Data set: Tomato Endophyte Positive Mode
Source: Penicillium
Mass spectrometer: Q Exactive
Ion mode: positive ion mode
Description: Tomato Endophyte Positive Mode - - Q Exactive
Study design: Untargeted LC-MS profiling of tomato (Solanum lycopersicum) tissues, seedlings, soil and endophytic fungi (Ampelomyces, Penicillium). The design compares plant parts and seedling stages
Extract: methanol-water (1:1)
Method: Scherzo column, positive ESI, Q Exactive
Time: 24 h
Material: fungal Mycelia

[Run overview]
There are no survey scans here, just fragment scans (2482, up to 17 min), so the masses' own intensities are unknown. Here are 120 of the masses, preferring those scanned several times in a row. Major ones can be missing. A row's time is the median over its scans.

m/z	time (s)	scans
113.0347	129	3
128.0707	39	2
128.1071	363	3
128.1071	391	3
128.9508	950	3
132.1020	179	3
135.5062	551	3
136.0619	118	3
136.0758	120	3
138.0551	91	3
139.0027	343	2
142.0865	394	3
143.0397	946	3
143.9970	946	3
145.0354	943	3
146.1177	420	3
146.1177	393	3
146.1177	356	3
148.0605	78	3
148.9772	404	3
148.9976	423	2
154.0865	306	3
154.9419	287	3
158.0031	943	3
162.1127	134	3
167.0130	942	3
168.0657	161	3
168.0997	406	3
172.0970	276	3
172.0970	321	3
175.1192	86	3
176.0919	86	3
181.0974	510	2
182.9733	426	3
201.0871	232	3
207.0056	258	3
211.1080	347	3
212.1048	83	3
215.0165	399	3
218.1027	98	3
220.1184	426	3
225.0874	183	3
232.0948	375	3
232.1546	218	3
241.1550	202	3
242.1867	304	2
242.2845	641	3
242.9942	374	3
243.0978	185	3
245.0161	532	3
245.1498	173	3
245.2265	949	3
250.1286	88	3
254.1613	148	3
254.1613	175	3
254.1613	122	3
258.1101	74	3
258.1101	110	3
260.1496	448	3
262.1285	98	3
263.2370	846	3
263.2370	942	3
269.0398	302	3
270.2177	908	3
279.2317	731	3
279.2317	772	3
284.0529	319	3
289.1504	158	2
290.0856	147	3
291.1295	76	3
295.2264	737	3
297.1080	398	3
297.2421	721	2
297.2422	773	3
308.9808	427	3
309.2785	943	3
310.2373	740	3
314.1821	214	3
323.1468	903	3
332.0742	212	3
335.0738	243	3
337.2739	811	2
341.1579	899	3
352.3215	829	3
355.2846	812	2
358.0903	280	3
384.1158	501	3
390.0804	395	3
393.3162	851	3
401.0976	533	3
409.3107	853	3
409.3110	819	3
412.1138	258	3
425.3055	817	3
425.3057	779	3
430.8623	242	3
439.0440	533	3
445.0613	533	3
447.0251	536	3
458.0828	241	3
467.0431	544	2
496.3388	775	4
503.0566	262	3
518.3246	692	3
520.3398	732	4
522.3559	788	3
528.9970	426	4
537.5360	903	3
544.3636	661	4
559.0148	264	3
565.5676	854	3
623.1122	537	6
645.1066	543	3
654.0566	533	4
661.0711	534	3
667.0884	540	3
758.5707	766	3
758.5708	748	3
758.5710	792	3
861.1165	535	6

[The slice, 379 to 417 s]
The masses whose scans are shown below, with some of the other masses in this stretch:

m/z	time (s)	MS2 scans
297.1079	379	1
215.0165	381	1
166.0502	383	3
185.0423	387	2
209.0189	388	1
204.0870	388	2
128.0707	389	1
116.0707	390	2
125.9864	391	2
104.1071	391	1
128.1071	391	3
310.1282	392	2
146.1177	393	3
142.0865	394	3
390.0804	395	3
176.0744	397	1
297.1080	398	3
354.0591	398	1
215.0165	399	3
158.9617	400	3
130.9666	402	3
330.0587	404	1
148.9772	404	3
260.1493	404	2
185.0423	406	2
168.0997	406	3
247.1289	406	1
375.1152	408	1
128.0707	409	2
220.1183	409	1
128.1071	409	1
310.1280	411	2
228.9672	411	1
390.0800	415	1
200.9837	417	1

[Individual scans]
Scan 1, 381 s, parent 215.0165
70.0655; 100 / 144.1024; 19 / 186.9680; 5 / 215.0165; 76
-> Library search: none. Ranked ion formulas (unconfirmed): C4H11N2O4S2+, score 0.22.

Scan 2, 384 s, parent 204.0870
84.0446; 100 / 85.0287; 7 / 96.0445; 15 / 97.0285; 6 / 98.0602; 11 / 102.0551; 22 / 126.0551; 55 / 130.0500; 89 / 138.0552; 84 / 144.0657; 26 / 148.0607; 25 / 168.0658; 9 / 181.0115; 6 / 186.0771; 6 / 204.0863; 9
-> [M+H-H2O]+ of C8H15NO6; probably N-acetylglucosamine, CC(=O)NC1C(O)OC(CO)C(O)C1O or a near isomer. Estimated probability 0.74. Class: Organooxygen compounds.
Fragment ions: 84.0446: C4H6NO+; 85.0287: C4H5O2+; 96.0445: C5H6NO+; 97.0285: C5H5O2+; 98.0602: C5H8NO+; 102.0551: C4H8NO2+; 126.0551: C6H8NO2+; 130.0500: C5H8NO3+; 138.0552: C7H8NO2+; 144.0657: C6H10NO3+; 148.0607: C5H10NO4+; 168.0658: C8H10NO3+; 186.0771: C8H12NO4+; 204.0863: C8H14NO5+ (precursor)
Structure candidates for C8H15NO6 [M+H-H2O]+, most likely first: N-acetylglucosamine, CC(=O)NC1C(O)OC(CO)C(O)C1O, p=0.44; N-Acetyl-D-Mannosamine, CC(=O)NC(C=O)C(O)C(O)C(O)CO, p=0.05; other, p=0.51

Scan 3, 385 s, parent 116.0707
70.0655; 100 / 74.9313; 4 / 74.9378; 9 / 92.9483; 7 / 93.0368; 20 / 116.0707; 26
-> [M+H]+ of C5H9NO2; probably Proline, O=C(O)C1CCCN1 or a near isomer. Estimated probability 0.86.
Fragment ions: 70.0655: C4H8N+; 116.0707: C5H10NO2+ (precursor)
Structure candidates for C5H9NO2 [M+H]+, most likely first: Proline, O=C(O)C1CCCN1, p=0.48; other, p=0.52

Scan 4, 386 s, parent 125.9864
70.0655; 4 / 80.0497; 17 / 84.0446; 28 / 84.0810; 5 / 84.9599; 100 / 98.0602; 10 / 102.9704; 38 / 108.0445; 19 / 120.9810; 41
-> Likely calcium adduct ion: CaC3H4NO2+. Estimated probability 0.65.

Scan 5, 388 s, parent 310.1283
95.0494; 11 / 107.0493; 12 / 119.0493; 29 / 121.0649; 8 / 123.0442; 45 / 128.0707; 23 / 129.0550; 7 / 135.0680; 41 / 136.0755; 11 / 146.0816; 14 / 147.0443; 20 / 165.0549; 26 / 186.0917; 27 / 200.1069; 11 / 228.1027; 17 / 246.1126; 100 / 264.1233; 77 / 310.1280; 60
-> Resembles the [M+H]+ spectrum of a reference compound (O=C(O)CCCCCNC(Cc1ccc(O)cc1)C(=O)O, m/z 296.1492); the precursor differs by +O -H2. Ion C15H20NO6+, neutral C15H19NO6. Most simply CH2 oxidized to a carbonyl, position undetermined. The scaffold is a hypothesis.
Fragment ions: 107.0493: C7H7O+; 119.0493: C8H7O+; 121.0649: C8H9O+; 123.0442: C7H7O2+; 128.0707: C6H10NO2+; 129.0550: C6H9O3+; 136.0755: C8H10NO+; 146.0816: C6H12NO3+; 147.0443: C9H7O2+; 165.0549: C9H9O3+; 246.1126: C14H16NO3+; 264.1233: C14H18NO4+; 310.1280: C15H20NO6+ (precursor)

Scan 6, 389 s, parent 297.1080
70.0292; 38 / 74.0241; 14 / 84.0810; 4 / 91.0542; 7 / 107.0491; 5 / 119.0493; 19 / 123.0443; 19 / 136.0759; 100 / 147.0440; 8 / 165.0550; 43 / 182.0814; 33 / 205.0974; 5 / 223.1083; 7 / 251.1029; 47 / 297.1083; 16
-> [M+H]+ of C13H16N2O6; best candidate, uncertain: NC(CC(=O)NC(Cc1ccc(O)cc1)C(=O)O)C(=O)O. Estimated probability 0.61.
Fragment ions: 70.0292: C3H4NO+; 74.0241: C2H4NO2+; 84.0810: C5H10N+; 91.0542: C7H7+; 107.0491: C7H7O+; 119.0493: C8H7O+; 123.0443: C7H7O2+; 136.0759: C8H10NO+; 147.0440: C9H7O2+; 165.0550: C9H9O3+; 182.0814: C9H12NO3+; 205.0974: C11H13N2O2+; 223.1083: C11H15N2O3+; 251.1029: C12H15N2O4+; 297.1083: C13H17N2O6+ (precursor)
Structure candidates for C13H16N2O6 [M+H]+, most likely first: NC(CC(=O)NC(Cc1ccc(O)cc1)C(=O)O)C(=O)O, p=0.61; Aspartyltyrosine, NC(CC(=O)O)C(=O)NC(Cc1ccc(O)cc1)C(=O)O, p=0.09; other, p=0.30

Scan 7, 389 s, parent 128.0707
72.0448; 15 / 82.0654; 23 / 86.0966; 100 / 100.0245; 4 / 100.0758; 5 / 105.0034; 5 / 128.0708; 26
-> Best ion formula, uncertain: C6H10NO2+. Possibly formed in the source.

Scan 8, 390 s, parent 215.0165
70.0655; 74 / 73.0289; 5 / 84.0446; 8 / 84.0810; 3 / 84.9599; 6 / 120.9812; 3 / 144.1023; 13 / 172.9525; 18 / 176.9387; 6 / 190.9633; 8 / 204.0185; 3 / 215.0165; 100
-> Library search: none. Formula: undetermined. Low-mass fragments fit 73.0289 C3H5O2+.

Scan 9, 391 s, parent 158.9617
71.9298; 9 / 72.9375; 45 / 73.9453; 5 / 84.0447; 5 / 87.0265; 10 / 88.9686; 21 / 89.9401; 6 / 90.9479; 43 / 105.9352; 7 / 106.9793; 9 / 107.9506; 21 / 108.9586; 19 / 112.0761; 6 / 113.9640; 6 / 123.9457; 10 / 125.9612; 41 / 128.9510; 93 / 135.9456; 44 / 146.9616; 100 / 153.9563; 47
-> Reads as salt cluster ion. Estimated probability 0.80.

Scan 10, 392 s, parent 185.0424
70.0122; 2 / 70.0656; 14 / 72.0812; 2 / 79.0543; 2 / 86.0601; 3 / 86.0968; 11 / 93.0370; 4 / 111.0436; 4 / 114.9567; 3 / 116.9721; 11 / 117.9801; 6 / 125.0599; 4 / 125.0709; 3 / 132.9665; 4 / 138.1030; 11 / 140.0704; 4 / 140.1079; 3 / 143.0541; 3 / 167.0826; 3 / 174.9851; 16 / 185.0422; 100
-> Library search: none. Formula: undetermined.

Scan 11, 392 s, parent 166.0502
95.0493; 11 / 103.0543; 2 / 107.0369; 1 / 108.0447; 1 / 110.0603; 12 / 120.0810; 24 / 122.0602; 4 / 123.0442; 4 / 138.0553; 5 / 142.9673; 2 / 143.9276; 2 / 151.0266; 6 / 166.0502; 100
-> Ion C8H8NO3+, likely [M+H]+ of C8H7NO3; structure open. Estimated probability 0.88.
Fragment ions: 95.0493: C6H7O+; 108.0447: C6H6NO+; 110.0603: C6H8NO+; 122.0602: C7H8NO+; 123.0442: C7H7O2+; 138.0553: C7H8NO2+; 151.0266: C7H5NO3+•; 166.0502: C8H8NO3+ (precursor)
Structure candidates for C8H7NO3 [M+H]+, most likely first: Coixol, COc1ccc2nc(O)oc2c1, p=0.46; 5-methoxy-3H-1,3-benzoxazol-2-one, COc1ccc2oc(=O)[nH]c2c1, p=0.11; other, p=0.43

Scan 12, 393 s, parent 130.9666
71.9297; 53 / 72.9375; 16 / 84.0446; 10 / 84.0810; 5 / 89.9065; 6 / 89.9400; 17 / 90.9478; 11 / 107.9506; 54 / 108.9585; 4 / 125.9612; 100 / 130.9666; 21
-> Reads as inorganic or metal-containing ion. Estimated probability 0.80.

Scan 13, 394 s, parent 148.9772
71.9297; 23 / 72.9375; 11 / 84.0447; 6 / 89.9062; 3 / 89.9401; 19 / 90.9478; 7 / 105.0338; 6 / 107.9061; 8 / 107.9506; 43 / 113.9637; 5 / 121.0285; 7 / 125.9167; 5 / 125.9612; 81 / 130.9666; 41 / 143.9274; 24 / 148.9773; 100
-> Reads as inorganic or metal-containing ion. Estimated probability 0.80.

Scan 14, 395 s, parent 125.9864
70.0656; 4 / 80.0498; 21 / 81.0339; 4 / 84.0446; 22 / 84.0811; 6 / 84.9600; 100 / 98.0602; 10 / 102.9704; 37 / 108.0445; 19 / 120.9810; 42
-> Likely calcium adduct ion: CaC3H4NO2+. Estimated probability 0.65.

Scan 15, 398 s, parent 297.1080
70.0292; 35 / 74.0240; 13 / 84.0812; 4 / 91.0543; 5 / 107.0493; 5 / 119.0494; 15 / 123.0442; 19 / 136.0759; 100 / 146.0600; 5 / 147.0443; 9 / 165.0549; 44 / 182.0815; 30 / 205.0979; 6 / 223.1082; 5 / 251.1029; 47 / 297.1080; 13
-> [M+H]+ of C13H16N2O6; best candidate, uncertain: NC(CC(=O)NC(Cc1ccc(O)cc1)C(=O)O)C(=O)O. Estimated probability 0.61.
Fragment ions: 70.0292: C3H4NO+; 74.0240: C2H4NO2+; 84.0812: C5H10N+; 91.0543: C7H7+; 107.0493: C7H7O+; 119.0494: C8H7O+; 123.0442: C7H7O2+; 136.0759: C8H10NO+; 146.0600: C9H8NO+; 147.0443: C9H7O2+; 165.0549: C9H9O3+; 182.0815: C9H12NO3+; 205.0979: C11H13N2O2+; 223.1082: C11H15N2O3+; 251.1029: C12H15N2O4+; 297.1080: C13H17N2O6+ (precursor)
Structure candidates for C13H16N2O6 [M+H]+, most likely first: NC(CC(=O)NC(Cc1ccc(O)cc1)C(=O)O)C(=O)O, p=0.61; Aspartyltyrosine, NC(CC(=O)O)C(=O)NC(Cc1ccc(O)cc1)C(=O)O, p=0.09; other, p=0.30

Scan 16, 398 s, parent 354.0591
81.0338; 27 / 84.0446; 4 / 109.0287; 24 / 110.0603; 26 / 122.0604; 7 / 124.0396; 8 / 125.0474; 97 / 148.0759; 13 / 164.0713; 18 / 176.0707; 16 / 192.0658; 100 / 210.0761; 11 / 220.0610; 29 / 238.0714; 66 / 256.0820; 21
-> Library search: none. Ranked ion formulas (unconfirmed): C16H13NNaO7+, score 0.22; C13H17KNO8+, score 0.16. Mass differences fit H3PO4 to 256.0820. Low-mass fragments fit 124.0396 C6H6NO2+, 122.0604 C7H8NO+, 110.0603 C6H8NO+, 109.0287 C6H5O2+, 81.0338 C5H5O+.

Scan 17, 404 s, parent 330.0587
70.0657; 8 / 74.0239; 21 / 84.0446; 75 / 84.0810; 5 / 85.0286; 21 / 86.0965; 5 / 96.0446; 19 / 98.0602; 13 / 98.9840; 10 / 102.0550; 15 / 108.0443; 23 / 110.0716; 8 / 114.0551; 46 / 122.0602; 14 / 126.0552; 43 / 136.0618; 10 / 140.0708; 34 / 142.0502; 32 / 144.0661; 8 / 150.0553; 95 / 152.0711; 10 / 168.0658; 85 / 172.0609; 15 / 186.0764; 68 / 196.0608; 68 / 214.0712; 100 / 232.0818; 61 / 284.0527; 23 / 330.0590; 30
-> Ion C9H17NO10P+, likely [M+H]+ of C9H16NO10P; structure open. Estimated probability 0.94.
Fragment ions: 70.0657: C4H8N+; 74.0239: C2H4NO2+; 84.0446: C4H6NO+; 84.0810: C5H10N+; 85.0286: C4H5O2+; 86.0965: C5H12N+; 96.0446: C5H6NO+; 98.0602: C5H8NO+; 98.9840: H4O4P+; 102.0550: C4H8NO2+; 108.0443: C6H6NO+; 114.0551: C5H8NO2+; 122.0602: C7H8NO+; 126.0552: C6H8NO2+; 140.0708: C7H10NO2+; 142.0502: C6H8NO3+; 144.0661: C6H10NO3+; 150.0553: C8H8NO2+; 152.0711: C8H10NO2+; 168.0658: C8H10NO3+; 172.0609: C7H10NO4+; 186.0764: C8H12NO4+; 232.0818: C9H14NO6+; 284.0527: C8H15NO8P+; 330.0590: C9H17NO10P+ (precursor)
Structure candidates for C9H16NO10P [M+H]+, most likely first: CC(OP(=O)(O)O)C(NC(CCC(=O)O)C(=O)O)C(=O)O, p=0.19; O=C(O)CCC(NCC(=O)C(O)COP(=O)(O)O)C(=O)O (in silico), p=0.06; other, p=0.75

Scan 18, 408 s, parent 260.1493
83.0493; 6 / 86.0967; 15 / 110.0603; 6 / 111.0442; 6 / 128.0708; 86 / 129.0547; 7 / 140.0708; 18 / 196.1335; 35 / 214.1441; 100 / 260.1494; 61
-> Ion C12H22NO5+, likely [M+H]+ of C12H21NO5; structure open. Estimated probability 0.95.
Fragment ions: 83.0493: C5H7O+; 86.0967: C5H12N+; 110.0603: C6H8NO+; 111.0442: C6H7O2+; 128.0708: C6H10NO2+; 129.0547: C6H9O3+; 140.0708: C7H10NO2+; 196.1335: C11H18NO2+; 214.1441: C11H20NO3+; 260.1494: C12H22NO5+ (precursor)

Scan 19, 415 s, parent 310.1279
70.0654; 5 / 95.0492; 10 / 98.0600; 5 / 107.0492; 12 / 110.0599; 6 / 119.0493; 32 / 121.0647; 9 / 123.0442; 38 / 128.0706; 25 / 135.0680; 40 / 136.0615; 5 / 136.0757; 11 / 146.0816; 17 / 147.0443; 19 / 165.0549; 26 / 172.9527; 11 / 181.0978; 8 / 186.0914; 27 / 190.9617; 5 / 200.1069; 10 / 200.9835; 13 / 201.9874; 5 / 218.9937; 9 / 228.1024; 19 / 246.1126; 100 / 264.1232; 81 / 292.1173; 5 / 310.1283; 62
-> Level 3: related to the [M+H]+ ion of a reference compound, O=C(O)CCCCCNC(Cc1ccc(O)cc1)C(=O)O, with +O -H2 (+13.9793 Da). So [M+H]+ of C15H19NO6. Treat the relationship as a lead only.
Fragment ions: 107.0492: C7H7O+; 110.0599: C6H8NO+; 119.0493: C8H7O+; 121.0647: C8H9O+; 123.0442: C7H7O2+; 128.0706: C6H10NO2+; 136.0757: C8H10NO+; 146.0816: C6H12NO3+; 147.0443: C9H7O2+; 165.0549: C9H9O3+; 246.1126: C14H16NO3+; 264.1232: C14H18NO4+; 292.1173: C15H18NO5+; 310.1283: C15H20NO6+ (precursor)

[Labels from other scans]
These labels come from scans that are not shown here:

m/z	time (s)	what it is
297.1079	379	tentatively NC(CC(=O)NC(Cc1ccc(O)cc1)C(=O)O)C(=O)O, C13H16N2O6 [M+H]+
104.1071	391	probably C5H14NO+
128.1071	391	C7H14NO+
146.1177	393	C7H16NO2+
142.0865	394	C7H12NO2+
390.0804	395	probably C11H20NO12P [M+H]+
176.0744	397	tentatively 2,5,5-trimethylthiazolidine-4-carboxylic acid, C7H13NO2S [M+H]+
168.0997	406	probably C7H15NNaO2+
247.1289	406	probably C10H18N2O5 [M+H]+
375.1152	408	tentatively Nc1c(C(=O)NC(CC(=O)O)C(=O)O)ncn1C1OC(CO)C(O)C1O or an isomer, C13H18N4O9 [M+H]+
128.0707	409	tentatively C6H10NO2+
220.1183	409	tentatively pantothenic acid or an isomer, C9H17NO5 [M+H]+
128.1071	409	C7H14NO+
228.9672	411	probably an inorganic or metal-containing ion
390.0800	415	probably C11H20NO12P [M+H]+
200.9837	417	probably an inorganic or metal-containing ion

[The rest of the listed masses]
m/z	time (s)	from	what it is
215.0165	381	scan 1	unlabelled
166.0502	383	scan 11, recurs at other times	probably C8H7NO3 [M+H]+ (perhaps background, or a peak's tail)
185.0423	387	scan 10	unlabelled
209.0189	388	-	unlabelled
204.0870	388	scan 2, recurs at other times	likely N-acetylglucosamine or an isomer, C8H15NO6 [M+H-H2O]+ (perhaps background, or a peak's tail)
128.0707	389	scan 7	tentatively C6H10NO2+
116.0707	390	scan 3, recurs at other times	likely Proline or an isomer, C5H9NO2 [M+H]+ (perhaps background, or a peak's tail)
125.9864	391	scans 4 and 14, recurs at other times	probably a calcium adduct ion (perhaps background, or a peak's tail)
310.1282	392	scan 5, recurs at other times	probably C15H19NO6 [M+H]+ (perhaps background, or a peak's tail)
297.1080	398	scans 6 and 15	tentatively NC(CC(=O)NC(Cc1ccc(O)cc1)C(=O)O)C(=O)O, C13H16N2O6 [M+H]+
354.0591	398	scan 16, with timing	probably [M+H-2H2O]+ of the molecule that gives 390.0804 (C11H20NO12P)
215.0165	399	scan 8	unlabelled
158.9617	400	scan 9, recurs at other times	probably a salt cluster ion (perhaps background, or a peak's tail)
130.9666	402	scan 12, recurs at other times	probably an inorganic or metal-containing ion (perhaps background, or a peak's tail)
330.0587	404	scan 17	probably C9H16NO10P [M+H]+
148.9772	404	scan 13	probably an inorganic or metal-containing ion
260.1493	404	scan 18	probably C12H21NO5 [M+H]+
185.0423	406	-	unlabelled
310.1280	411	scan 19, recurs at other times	probably C15H19NO6 [M+H]+ (perhaps background, or a peak's tail)

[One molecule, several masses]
- At 395 s, 2 masses probably come from one molecule, C11H20NO12P: 390.0804 [M+H]+ and 354.0591 [M+H-2H2O]+.